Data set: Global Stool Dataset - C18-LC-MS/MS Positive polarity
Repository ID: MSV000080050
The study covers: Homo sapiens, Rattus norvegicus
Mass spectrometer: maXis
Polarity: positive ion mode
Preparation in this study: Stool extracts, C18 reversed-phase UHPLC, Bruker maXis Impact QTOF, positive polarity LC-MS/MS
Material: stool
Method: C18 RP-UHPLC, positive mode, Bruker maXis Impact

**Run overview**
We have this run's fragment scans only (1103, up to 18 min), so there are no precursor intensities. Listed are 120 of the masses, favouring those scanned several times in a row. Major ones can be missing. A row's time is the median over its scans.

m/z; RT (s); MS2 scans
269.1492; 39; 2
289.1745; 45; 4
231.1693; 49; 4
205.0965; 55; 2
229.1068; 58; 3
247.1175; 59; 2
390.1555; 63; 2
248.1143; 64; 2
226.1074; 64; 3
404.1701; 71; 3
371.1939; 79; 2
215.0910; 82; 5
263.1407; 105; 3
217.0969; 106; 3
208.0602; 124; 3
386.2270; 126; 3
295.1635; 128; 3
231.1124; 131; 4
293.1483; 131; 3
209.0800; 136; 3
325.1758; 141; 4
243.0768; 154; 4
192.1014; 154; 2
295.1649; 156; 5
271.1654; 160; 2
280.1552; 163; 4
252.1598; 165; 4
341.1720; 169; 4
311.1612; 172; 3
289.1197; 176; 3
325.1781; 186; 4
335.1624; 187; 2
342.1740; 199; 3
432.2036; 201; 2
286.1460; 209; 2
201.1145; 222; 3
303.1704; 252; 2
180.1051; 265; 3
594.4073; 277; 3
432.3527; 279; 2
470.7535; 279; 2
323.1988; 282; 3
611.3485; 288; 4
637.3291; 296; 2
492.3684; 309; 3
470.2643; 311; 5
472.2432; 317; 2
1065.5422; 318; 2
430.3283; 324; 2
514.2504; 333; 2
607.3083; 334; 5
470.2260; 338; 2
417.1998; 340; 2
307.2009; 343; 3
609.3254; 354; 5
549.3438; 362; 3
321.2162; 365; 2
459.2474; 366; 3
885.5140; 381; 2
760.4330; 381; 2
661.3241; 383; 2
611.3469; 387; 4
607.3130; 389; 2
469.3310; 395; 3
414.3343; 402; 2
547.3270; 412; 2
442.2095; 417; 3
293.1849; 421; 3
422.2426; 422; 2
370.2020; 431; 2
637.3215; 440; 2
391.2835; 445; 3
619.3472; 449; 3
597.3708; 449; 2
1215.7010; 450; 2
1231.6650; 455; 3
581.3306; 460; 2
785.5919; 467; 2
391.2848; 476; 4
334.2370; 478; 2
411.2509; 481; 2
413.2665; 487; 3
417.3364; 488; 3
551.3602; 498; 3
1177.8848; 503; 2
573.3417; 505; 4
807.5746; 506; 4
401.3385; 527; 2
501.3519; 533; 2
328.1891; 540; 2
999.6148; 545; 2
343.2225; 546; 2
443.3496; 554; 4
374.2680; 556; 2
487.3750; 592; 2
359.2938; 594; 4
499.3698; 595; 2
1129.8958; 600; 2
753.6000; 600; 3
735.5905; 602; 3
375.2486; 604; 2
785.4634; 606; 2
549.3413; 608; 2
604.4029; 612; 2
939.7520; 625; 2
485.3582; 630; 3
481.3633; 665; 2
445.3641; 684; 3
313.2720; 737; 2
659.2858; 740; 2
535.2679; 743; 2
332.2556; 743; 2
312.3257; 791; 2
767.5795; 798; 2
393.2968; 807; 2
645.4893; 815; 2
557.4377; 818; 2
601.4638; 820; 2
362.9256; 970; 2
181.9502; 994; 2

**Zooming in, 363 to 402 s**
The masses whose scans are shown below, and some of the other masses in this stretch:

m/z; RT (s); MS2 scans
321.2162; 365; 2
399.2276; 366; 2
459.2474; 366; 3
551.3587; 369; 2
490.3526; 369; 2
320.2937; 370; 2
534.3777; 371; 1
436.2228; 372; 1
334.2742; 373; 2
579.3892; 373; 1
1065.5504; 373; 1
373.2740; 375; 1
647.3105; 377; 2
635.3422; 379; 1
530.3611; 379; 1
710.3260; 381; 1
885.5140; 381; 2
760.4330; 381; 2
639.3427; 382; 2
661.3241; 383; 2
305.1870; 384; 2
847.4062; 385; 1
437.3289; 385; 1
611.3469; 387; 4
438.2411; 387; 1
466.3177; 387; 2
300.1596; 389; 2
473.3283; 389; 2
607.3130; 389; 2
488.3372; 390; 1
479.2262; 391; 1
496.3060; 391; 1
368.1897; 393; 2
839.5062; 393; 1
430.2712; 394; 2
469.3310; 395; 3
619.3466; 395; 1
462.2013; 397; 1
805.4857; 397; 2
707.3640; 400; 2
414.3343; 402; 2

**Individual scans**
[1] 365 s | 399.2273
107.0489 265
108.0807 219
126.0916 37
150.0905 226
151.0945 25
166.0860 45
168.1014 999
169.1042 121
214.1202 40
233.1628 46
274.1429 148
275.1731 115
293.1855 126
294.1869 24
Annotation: Ion C23H31N2O4+, likely [M+H]+ of C23H30N2O4; structure open.
Peak assignments: 107.0489: C7H7O+; 108.0807: C7H10N+; 150.0905: C9H12NO+; 166.0860: C9H12NO2+; 168.1014: C9H14NO2+; 233.1628: C14H21N2O+ (C9H10O3 lost); 274.1429: C16H20NO3+ (C7H11NO lost); 275.1731: C16H23N2O2+ (C7H8O2 lost)

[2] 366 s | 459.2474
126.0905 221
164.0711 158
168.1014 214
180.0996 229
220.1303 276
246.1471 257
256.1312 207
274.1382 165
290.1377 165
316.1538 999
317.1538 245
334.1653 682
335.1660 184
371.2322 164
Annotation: Ranked ion formulas (unconfirmed): C25H35N2O6+ 0.47.

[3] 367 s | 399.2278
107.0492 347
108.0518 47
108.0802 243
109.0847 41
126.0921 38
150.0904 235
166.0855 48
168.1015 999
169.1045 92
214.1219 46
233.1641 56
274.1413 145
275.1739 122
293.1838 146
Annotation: Ion C23H31N2O4+, likely [M+H]+ of C23H30N2O4; structure open.
Peak assignments: 107.0492: C7H7O+; 108.0802: C7H10N+; 150.0904: C9H12NO+; 166.0855: C9H12NO2+; 168.1015: C9H14NO2+; 214.1219: C14H16NO+ (C9H15NO3 lost); 233.1641: C14H21N2O+ (C9H10O3 lost); 274.1413: C16H20NO3+ (C7H11NO lost); 275.1739: C16H23N2O2+ (C7H8O2 lost); 293.1838: C16H25N2O3+ (C7H6O lost)

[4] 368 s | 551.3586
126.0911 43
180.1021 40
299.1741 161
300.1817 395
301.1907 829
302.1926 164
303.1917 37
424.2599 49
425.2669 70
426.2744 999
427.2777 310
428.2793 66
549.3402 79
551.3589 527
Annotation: Ion formula probably C32H47N4O4+.
Peak assignments: 126.0911: C7H12NO+; 299.1741: C18H23N2O2+; 425.2669: C27H37O4+ (C5H10N4 lost); 551.3589: precursor

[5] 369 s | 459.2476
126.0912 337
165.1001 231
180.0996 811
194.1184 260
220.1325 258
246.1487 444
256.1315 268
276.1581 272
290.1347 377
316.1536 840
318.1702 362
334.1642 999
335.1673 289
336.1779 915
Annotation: Ranked ion formulas (unconfirmed): C25H35N2O6+ 0.18.

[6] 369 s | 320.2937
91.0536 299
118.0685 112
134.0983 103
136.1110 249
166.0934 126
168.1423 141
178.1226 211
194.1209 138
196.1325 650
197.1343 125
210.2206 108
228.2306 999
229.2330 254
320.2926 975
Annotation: Ion C21H38NO+, likely [M]+ of C21H38NO; structure open.
Peak assignments: 91.0536: C7H7+; 136.1110: C9H14N+ (C12H24O lost); 178.1226: C11H16NO+ (C10H22 lost); 210.2206: C14H28N+ (C7H10O lost); 228.2306: C14H30NO+ (C7H8 lost); 320.2926: precursor
Ranked candidates for C21H38NO [M]+: 0.42 benzyl-(2-hydroxydodecyl)-dimethylazanium, CCCCCCCCCCC(O)C[N+](C)(C)Cc1ccccc1; 0.03 benzyl-(5-hydroxydodecyl)-dimethylazanium, CCCCCCCC(O)CCCC[N+](C)(C)Cc1ccccc1; 0.55 other

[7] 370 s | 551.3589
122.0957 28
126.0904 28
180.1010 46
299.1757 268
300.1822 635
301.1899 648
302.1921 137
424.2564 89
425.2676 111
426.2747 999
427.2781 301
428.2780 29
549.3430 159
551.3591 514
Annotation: Ion formula probably C32H47N4O4+.
Peak assignments: 301.1899: C18H25N2O2+; 425.2676: C27H37O4+ (C5H10N4 lost); 551.3591: precursor

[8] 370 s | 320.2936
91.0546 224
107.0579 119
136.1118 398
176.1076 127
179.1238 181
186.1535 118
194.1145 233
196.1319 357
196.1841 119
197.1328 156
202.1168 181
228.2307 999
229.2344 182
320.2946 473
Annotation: Ion C21H38NO+, likely [M]+ of C21H38NO; structure open. Much of the strong signal is not assigned to this ion.

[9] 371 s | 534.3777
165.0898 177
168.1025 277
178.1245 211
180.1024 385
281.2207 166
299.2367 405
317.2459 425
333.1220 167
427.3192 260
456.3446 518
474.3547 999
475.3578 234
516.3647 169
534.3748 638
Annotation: Ion formula probably C31H52NO6+.
Peak assignments: 165.0898: C10H13O2+; 168.1025: C9H14NO2+; 299.2367: C21H31O+; 317.2459: C21H33O2+; 427.3192: C28H43O3+ (C3H9NO3 lost); 456.3446: C29H46NO3+ (C2H6O3 lost); 474.3547: C29H48NO4+ (C2H4O2 lost); 516.3647: C31H50NO5+ (H2O lost); 534.3748: precursor

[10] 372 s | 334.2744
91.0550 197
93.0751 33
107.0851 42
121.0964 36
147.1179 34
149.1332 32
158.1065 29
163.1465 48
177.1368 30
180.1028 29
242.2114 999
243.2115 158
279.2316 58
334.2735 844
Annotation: Ion C21H36NO2+, likely [M]+ of C21H36NO2; structure open.
Peak assignments: 91.0550: C7H7+; 107.0851: C8H11+; 163.1465: C12H19+ (C9H17NO2 lost); 242.2114: C14H28NO2+ (C7H8 lost); 243.2115: C18H27+ (C3H9NO2 lost); 279.2316: C18H31O2+ (C3H5N lost); 334.2735: precursor
Ranked candidates for C21H36NO2 [M]+: 0.13 C[N+](C)(CCCCCCCCCCCC(=O)O)Cc1ccccc1 (in silico); 0.87 other

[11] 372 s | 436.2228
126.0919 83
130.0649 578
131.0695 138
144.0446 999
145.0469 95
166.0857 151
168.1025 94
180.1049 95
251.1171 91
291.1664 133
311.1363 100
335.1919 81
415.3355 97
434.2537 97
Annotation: Ion C25H30N3O4+, likely [M+H]+ of C25H29N3O4; structure open. A better scan would help confirm this.
Peak assignments: 126.0919: C7H12NO+; 130.0649: C9H8N+; 144.0446: C9H6NO+; 166.0857: C9H12NO2+; 168.1025: C9H14NO2+; 251.1171: C16H15N2O+ (C9H15NO3 lost); 291.1664: C16H23N2O3+ (C9H7NO lost); 311.1363: C18H19N2O3+ (C7H11NO lost)

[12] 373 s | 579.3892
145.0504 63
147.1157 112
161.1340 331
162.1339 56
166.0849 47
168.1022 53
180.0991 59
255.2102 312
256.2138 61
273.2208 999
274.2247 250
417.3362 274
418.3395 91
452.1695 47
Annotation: [M+H]+ of C33H54O8; a weak lead is Timosaponin a1, CC1CCC2(OC1)OC1CC3C4CCC5CC(OC6OC(CO)C(O)C(O)C6O)CCC5(C)C4CCC3(C)C1C2C or something close to it.
Peak assignments: 145.0504: C6H9O4+; 147.1157: C11H15+; 255.2102: C19H27+; 273.2208: C19H29O+; 417.3362: C27H45O3+ (C6H10O5 lost)
Ranked candidates: 0.10 Timosaponin a1, CC1CCC2(OC1)OC1CC3C4CCC5CC(OC6OC(CO)C(O)C(O)C6O)CCC5(C)C4CCC3(C)C1C2C as [M+H]+; 0.07 Asparagoside B, CC(CCC1(O)OC2CC3C4CCC5CC(O)CCC5(C)C4CCC3(C)C2C1C)COC1OC(CO)C(O)C(O)C1O as [M+H-H2O]+; 0.83 other

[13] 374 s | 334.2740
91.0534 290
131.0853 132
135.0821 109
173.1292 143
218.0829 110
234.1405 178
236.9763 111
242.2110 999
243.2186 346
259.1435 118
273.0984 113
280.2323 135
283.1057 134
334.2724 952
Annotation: Ion formula probably C21H36NO2+.
Peak assignments: 91.0534: C7H7+; 131.0853: C10H11+; 242.2110: C14H28NO2+ (C7H8 lost); 334.2724: precursor

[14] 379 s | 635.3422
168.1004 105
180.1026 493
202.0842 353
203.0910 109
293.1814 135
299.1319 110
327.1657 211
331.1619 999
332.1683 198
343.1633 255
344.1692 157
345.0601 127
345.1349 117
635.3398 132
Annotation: Ion formula probably C33H48N4NaO7+. A better scan would help confirm this.

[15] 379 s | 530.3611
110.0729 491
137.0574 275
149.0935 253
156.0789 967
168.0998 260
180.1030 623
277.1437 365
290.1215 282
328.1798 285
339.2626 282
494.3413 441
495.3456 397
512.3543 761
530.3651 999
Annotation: Precursor loses 2 H2O to 494.3413. Ranked ion formulas (unconfirmed): C35H48NO3+ 0.84. Under C35H48NO3+: fragment formulas: 512.3543 C35H46NO2+, 494.3413 C35H44NO+, 339.2626 C24H35O+, 168.0998 C9H14NO2+, 156.0789 C11H10N+, 149.0935 C10H13O+, 137.0574 C8H9O2+.

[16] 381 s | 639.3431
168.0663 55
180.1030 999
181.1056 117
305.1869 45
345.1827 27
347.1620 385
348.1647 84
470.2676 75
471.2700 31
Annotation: Ion formula probably C34H47N4O8+. A better scan would help confirm this.
Peak assignments: 168.0663: C8H10NO3+

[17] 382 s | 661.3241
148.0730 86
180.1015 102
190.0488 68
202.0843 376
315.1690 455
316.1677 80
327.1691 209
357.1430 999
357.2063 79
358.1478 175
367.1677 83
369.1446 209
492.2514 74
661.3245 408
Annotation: Ion C34H46N4NaO8+, likely [M+Na]+ of C34H46N4O8; structure open. Class: Tetrapyrroles and derivatives.
Peak assignments: 148.0730: C7H11NNaO+; 661.3245: precursor

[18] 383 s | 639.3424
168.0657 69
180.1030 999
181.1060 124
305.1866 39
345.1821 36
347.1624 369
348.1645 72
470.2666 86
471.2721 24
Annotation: Appears at about the same time as scan 17, and the two masses fit one molecule, C34H46N4O8, as [M+Na]+ there and [M+H]+ here. That would make the ion C34H47N4O8+.
Peak assignments: 168.0657: C8H10NO3+

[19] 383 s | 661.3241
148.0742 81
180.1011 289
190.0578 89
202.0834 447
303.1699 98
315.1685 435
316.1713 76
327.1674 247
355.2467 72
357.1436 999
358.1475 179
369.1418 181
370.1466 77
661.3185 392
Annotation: Ion C34H46N4NaO8+, likely [M+Na]+ of C34H46N4O8; structure open. Class: Tetrapyrroles and derivatives. A better scan would help confirm this.
Peak assignments: 190.0578: C7H9N3NaO2+; 661.3185: precursor

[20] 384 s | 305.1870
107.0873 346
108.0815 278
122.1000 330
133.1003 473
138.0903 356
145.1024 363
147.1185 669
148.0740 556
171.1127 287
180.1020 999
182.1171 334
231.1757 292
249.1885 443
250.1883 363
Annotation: Ion C17H25N2O3+, likely [M+H]+ of C17H24N2O3; structure open. A better scan would help confirm this.
Peak assignments: 108.0815: C7H10N+ (C10H15NO3 lost); 133.1003: C10H13+ (C7H12N2O3 lost); 138.0903: C8H12NO+ (C9H13NO2 lost); 148.0740: C9H10NO+ (C8H15NO2 lost); 171.1127: C8H15N2O2+ (C9H10O lost); 182.1171: C10H16NO2+ (C7H9NO lost); 231.1757: C16H23O+ (CH2N2O2 lost)

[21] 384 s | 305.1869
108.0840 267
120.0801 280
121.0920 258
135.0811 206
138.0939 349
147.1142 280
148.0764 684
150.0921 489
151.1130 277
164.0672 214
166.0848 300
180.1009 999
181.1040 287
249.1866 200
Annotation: Ion C17H25N2O3+, likely [M+H]+ of C17H24N2O3; structure open. A better scan would help confirm this.
Peak assignments: 120.0801: C8H10N+ (C9H15NO3 lost); 135.0811: C9H11O+ (C8H14N2O2 lost); 147.1142: C11H15+ (C6H10N2O3 lost); 148.0764: C9H10NO+ (C8H15NO2 lost); 150.0921: C9H12NO+ (C8H13NO2 lost); 166.0848: C9H12NO2+ (C8H13NO lost); 249.1866: C16H25O2+ (CN2O lost)

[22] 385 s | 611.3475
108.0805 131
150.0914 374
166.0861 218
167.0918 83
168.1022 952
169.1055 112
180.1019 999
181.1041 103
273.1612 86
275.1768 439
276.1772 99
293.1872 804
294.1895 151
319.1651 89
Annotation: Ion C33H47N4O7+, likely [M+H]+ of C33H46N4O7; structure open. Class: Tetrapyrroles and derivatives.
Peak assignments: 108.0805: C7H10N+; 150.0914: C9H12NO+; 166.0861: C9H12NO2+; 168.1022: C9H14NO2+

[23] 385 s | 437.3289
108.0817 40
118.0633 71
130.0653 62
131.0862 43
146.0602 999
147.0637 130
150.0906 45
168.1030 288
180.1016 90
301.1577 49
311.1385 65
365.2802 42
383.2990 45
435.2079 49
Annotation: Ion formula probably C26H45O5+. A better scan would help confirm this. Much of the strong signal is not assigned to this ion.

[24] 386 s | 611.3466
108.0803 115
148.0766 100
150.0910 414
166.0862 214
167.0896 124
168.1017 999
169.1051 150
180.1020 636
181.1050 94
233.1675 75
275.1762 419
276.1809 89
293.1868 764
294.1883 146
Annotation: Ion C33H47N4O7+, likely [M+H]+ of C33H46N4O7; structure open. Class: Tetrapyrroles and derivatives.
Peak assignments: 108.0803: C7H10N+; 148.0766: C9H10NO+; 150.0910: C9H12NO+; 166.0862: C9H12NO2+; 167.0896: C6H15O5+; 168.1017: C9H14NO2+

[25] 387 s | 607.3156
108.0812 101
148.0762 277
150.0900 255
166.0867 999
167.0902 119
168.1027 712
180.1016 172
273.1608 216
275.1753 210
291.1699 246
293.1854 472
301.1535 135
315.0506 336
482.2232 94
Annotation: Ion C33H43N4O7+, likely [M+H]+ of C33H42N4O7; structure open. Class: Tetrapyrroles and derivatives. A better scan would help confirm this.
Peak assignments: 108.0812: C7H10N+; 148.0762: C9H10NO+; 150.0900: C9H12NO+; 166.0867: C9H12NO2+; 168.1027: C9H14NO2+; 301.1535: C17H21N2O3+; 482.2232: C26H32N3O6+ (C7H11NO lost)

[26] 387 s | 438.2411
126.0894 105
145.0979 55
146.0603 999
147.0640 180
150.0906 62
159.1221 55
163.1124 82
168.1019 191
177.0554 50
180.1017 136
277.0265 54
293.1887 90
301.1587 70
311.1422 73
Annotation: Ranked ion formulas (unconfirmed): C22H36N3O4S+ 0.10.

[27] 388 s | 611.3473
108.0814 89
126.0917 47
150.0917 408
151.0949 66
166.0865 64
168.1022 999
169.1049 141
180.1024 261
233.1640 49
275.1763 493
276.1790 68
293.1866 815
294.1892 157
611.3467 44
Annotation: Ion formula probably C33H47N4O7+. Class: Tetrapyrroles and derivatives.
Peak assignments: 108.0814: C7H10N+; 126.0917: C7H12NO+; 150.0917: C9H12NO+; 166.0865: C9H12NO2+; 168.1022: C9H14NO2+; 233.1640: C14H21N2O+

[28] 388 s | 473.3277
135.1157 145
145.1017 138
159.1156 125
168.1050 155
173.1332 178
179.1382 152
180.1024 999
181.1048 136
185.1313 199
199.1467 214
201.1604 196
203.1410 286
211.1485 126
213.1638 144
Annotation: Ion formula probably C29H45O5+. This ion alone may not settle the call. Much of the strong signal is not assigned to this ion.

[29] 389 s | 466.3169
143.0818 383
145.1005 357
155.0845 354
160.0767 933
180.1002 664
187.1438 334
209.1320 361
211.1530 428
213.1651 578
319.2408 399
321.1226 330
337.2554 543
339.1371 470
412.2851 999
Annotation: Ion formula probably C26H44NO6+.
Peak assignments: 145.1005: C11H13+; 155.0845: C12H11+; 160.0767: C10H10NO+; 209.1320: C16H17+; 213.1651: C16H21+; 319.2408: C24H31+; 337.2554: C17H37O6+ (C9H7N lost); 412.2851: C26H38NO3+ (3 H2O lost)

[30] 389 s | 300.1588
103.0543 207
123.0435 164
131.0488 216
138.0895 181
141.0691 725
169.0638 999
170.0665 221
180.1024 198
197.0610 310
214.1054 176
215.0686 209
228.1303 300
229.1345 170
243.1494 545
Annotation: Ion C18H22NO3+, likely [M+H]+ of C18H21NO3; structure open. A better scan would help confirm this.
Peak assignments: 103.0543: C8H7+ (C10H15NO3 lost); 123.0435: C7H7O2+ (C11H15NO lost); 131.0488: C9H7O+ (C9H15NO2 lost); 138.0895: C8H12NO+ (C10H10O2 lost); 141.0691: C11H9+ (C7H13NO3 lost); 169.0638: C12H9O+ (C6H13NO2 lost); 197.0610: C13H9O2+ (C5H13NO lost); 215.0686: C13H11O3+ (C5H11N lost)

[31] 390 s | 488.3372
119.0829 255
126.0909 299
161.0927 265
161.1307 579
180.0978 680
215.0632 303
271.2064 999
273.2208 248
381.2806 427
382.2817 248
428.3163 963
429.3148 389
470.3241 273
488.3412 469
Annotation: Ion formula probably C29H46NO5+.
Peak assignments: 126.0909: C7H12NO+; 161.1307: C12H17+; 271.2064: C19H27O+; 273.2208: C19H29O+; 381.2806: C26H37O2+ (C3H9NO3 lost); 428.3163: C27H42NO3+ (C2H4O2 lost); 470.3241: C29H44NO4+ (H2O lost)

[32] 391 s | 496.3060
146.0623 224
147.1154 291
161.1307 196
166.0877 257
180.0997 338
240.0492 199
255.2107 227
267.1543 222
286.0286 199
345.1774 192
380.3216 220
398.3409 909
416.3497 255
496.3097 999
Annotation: Ion formula probably C27H46NO5S+.
Peak assignments: 146.0623: C6H12NOS+; 147.1154: C11H15+; 161.1307: C12H17+; 166.0877: C6H16NO2S+; 240.0492: C14H10NOS+; 398.3409: C27H44NO+ (H2O4S lost); 416.3497: C27H46NO2+ (SO3 lost); 496.3097: precursor

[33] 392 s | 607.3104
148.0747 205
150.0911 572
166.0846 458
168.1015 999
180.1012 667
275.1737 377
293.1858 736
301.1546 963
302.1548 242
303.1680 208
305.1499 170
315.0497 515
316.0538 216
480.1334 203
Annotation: Ion formula probably C33H43N4O7+.
Peak assignments: 148.0747: C9H10NO+; 150.0911: C9H12NO+; 166.0846: C9H12NO2+; 168.1015: C9H14NO2+; 275.1737: C16H23N2O2+

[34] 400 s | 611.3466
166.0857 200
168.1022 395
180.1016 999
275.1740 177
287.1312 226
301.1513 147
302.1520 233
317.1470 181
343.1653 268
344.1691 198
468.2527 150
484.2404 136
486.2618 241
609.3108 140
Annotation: Ranked ion formulas (unconfirmed): C38H47N2O5+ 0.15.

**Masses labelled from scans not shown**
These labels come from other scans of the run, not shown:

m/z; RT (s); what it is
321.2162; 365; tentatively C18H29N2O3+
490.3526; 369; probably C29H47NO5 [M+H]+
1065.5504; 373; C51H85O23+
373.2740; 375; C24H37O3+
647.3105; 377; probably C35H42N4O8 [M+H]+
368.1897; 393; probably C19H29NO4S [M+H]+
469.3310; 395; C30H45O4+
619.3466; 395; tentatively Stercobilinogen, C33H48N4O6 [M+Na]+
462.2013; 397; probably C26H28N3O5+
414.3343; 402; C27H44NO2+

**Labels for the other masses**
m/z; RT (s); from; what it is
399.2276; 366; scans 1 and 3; probably C23H30N2O4 [M+H]+
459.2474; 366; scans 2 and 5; no label
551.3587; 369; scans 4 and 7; tentatively C32H47N4O4+
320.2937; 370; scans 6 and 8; probably C21H38NO [M]+
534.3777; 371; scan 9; tentatively C31H52NO6+
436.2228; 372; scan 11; probably C25H29N3O4 [M+H]+
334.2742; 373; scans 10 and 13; probably C21H36NO2 [M]+
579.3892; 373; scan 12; tentatively Timosaponin a1 or an isomer, C33H54O8 [M+H]+
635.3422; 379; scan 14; tentatively C33H48N4NaO7+
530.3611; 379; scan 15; no label
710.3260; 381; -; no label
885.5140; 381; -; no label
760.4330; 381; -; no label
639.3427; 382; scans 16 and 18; probably C34H46N4O8 [M+H]+
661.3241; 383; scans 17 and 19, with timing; probably [M+Na]+ of the molecule that gives 639.3427 (C34H46N4O8)
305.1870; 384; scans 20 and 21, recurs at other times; probably C17H24N2O3 [M+H]+ (perhaps background, or a peak's tail)
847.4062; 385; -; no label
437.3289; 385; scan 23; tentatively C26H45O5+ (the spectrum may be mixed)
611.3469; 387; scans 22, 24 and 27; probably C33H46N4O7 [M+H]+
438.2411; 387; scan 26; no label
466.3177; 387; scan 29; tentatively C26H44NO6+
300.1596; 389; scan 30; probably C18H21NO3 [M+H]+
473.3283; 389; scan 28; tentatively C29H45O5+ (the spectrum may be mixed)
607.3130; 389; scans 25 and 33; probably C33H42N4O7 [M+H]+
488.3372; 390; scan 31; tentatively C29H46NO5+
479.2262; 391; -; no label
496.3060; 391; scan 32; tentatively C27H46NO5S+
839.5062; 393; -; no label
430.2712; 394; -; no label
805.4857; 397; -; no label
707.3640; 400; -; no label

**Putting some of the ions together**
- At 382 s, 2 masses probably come from one molecule, C34H46N4O8: 639.3427 [M+H]+ and 661.3241 [M+Na]+.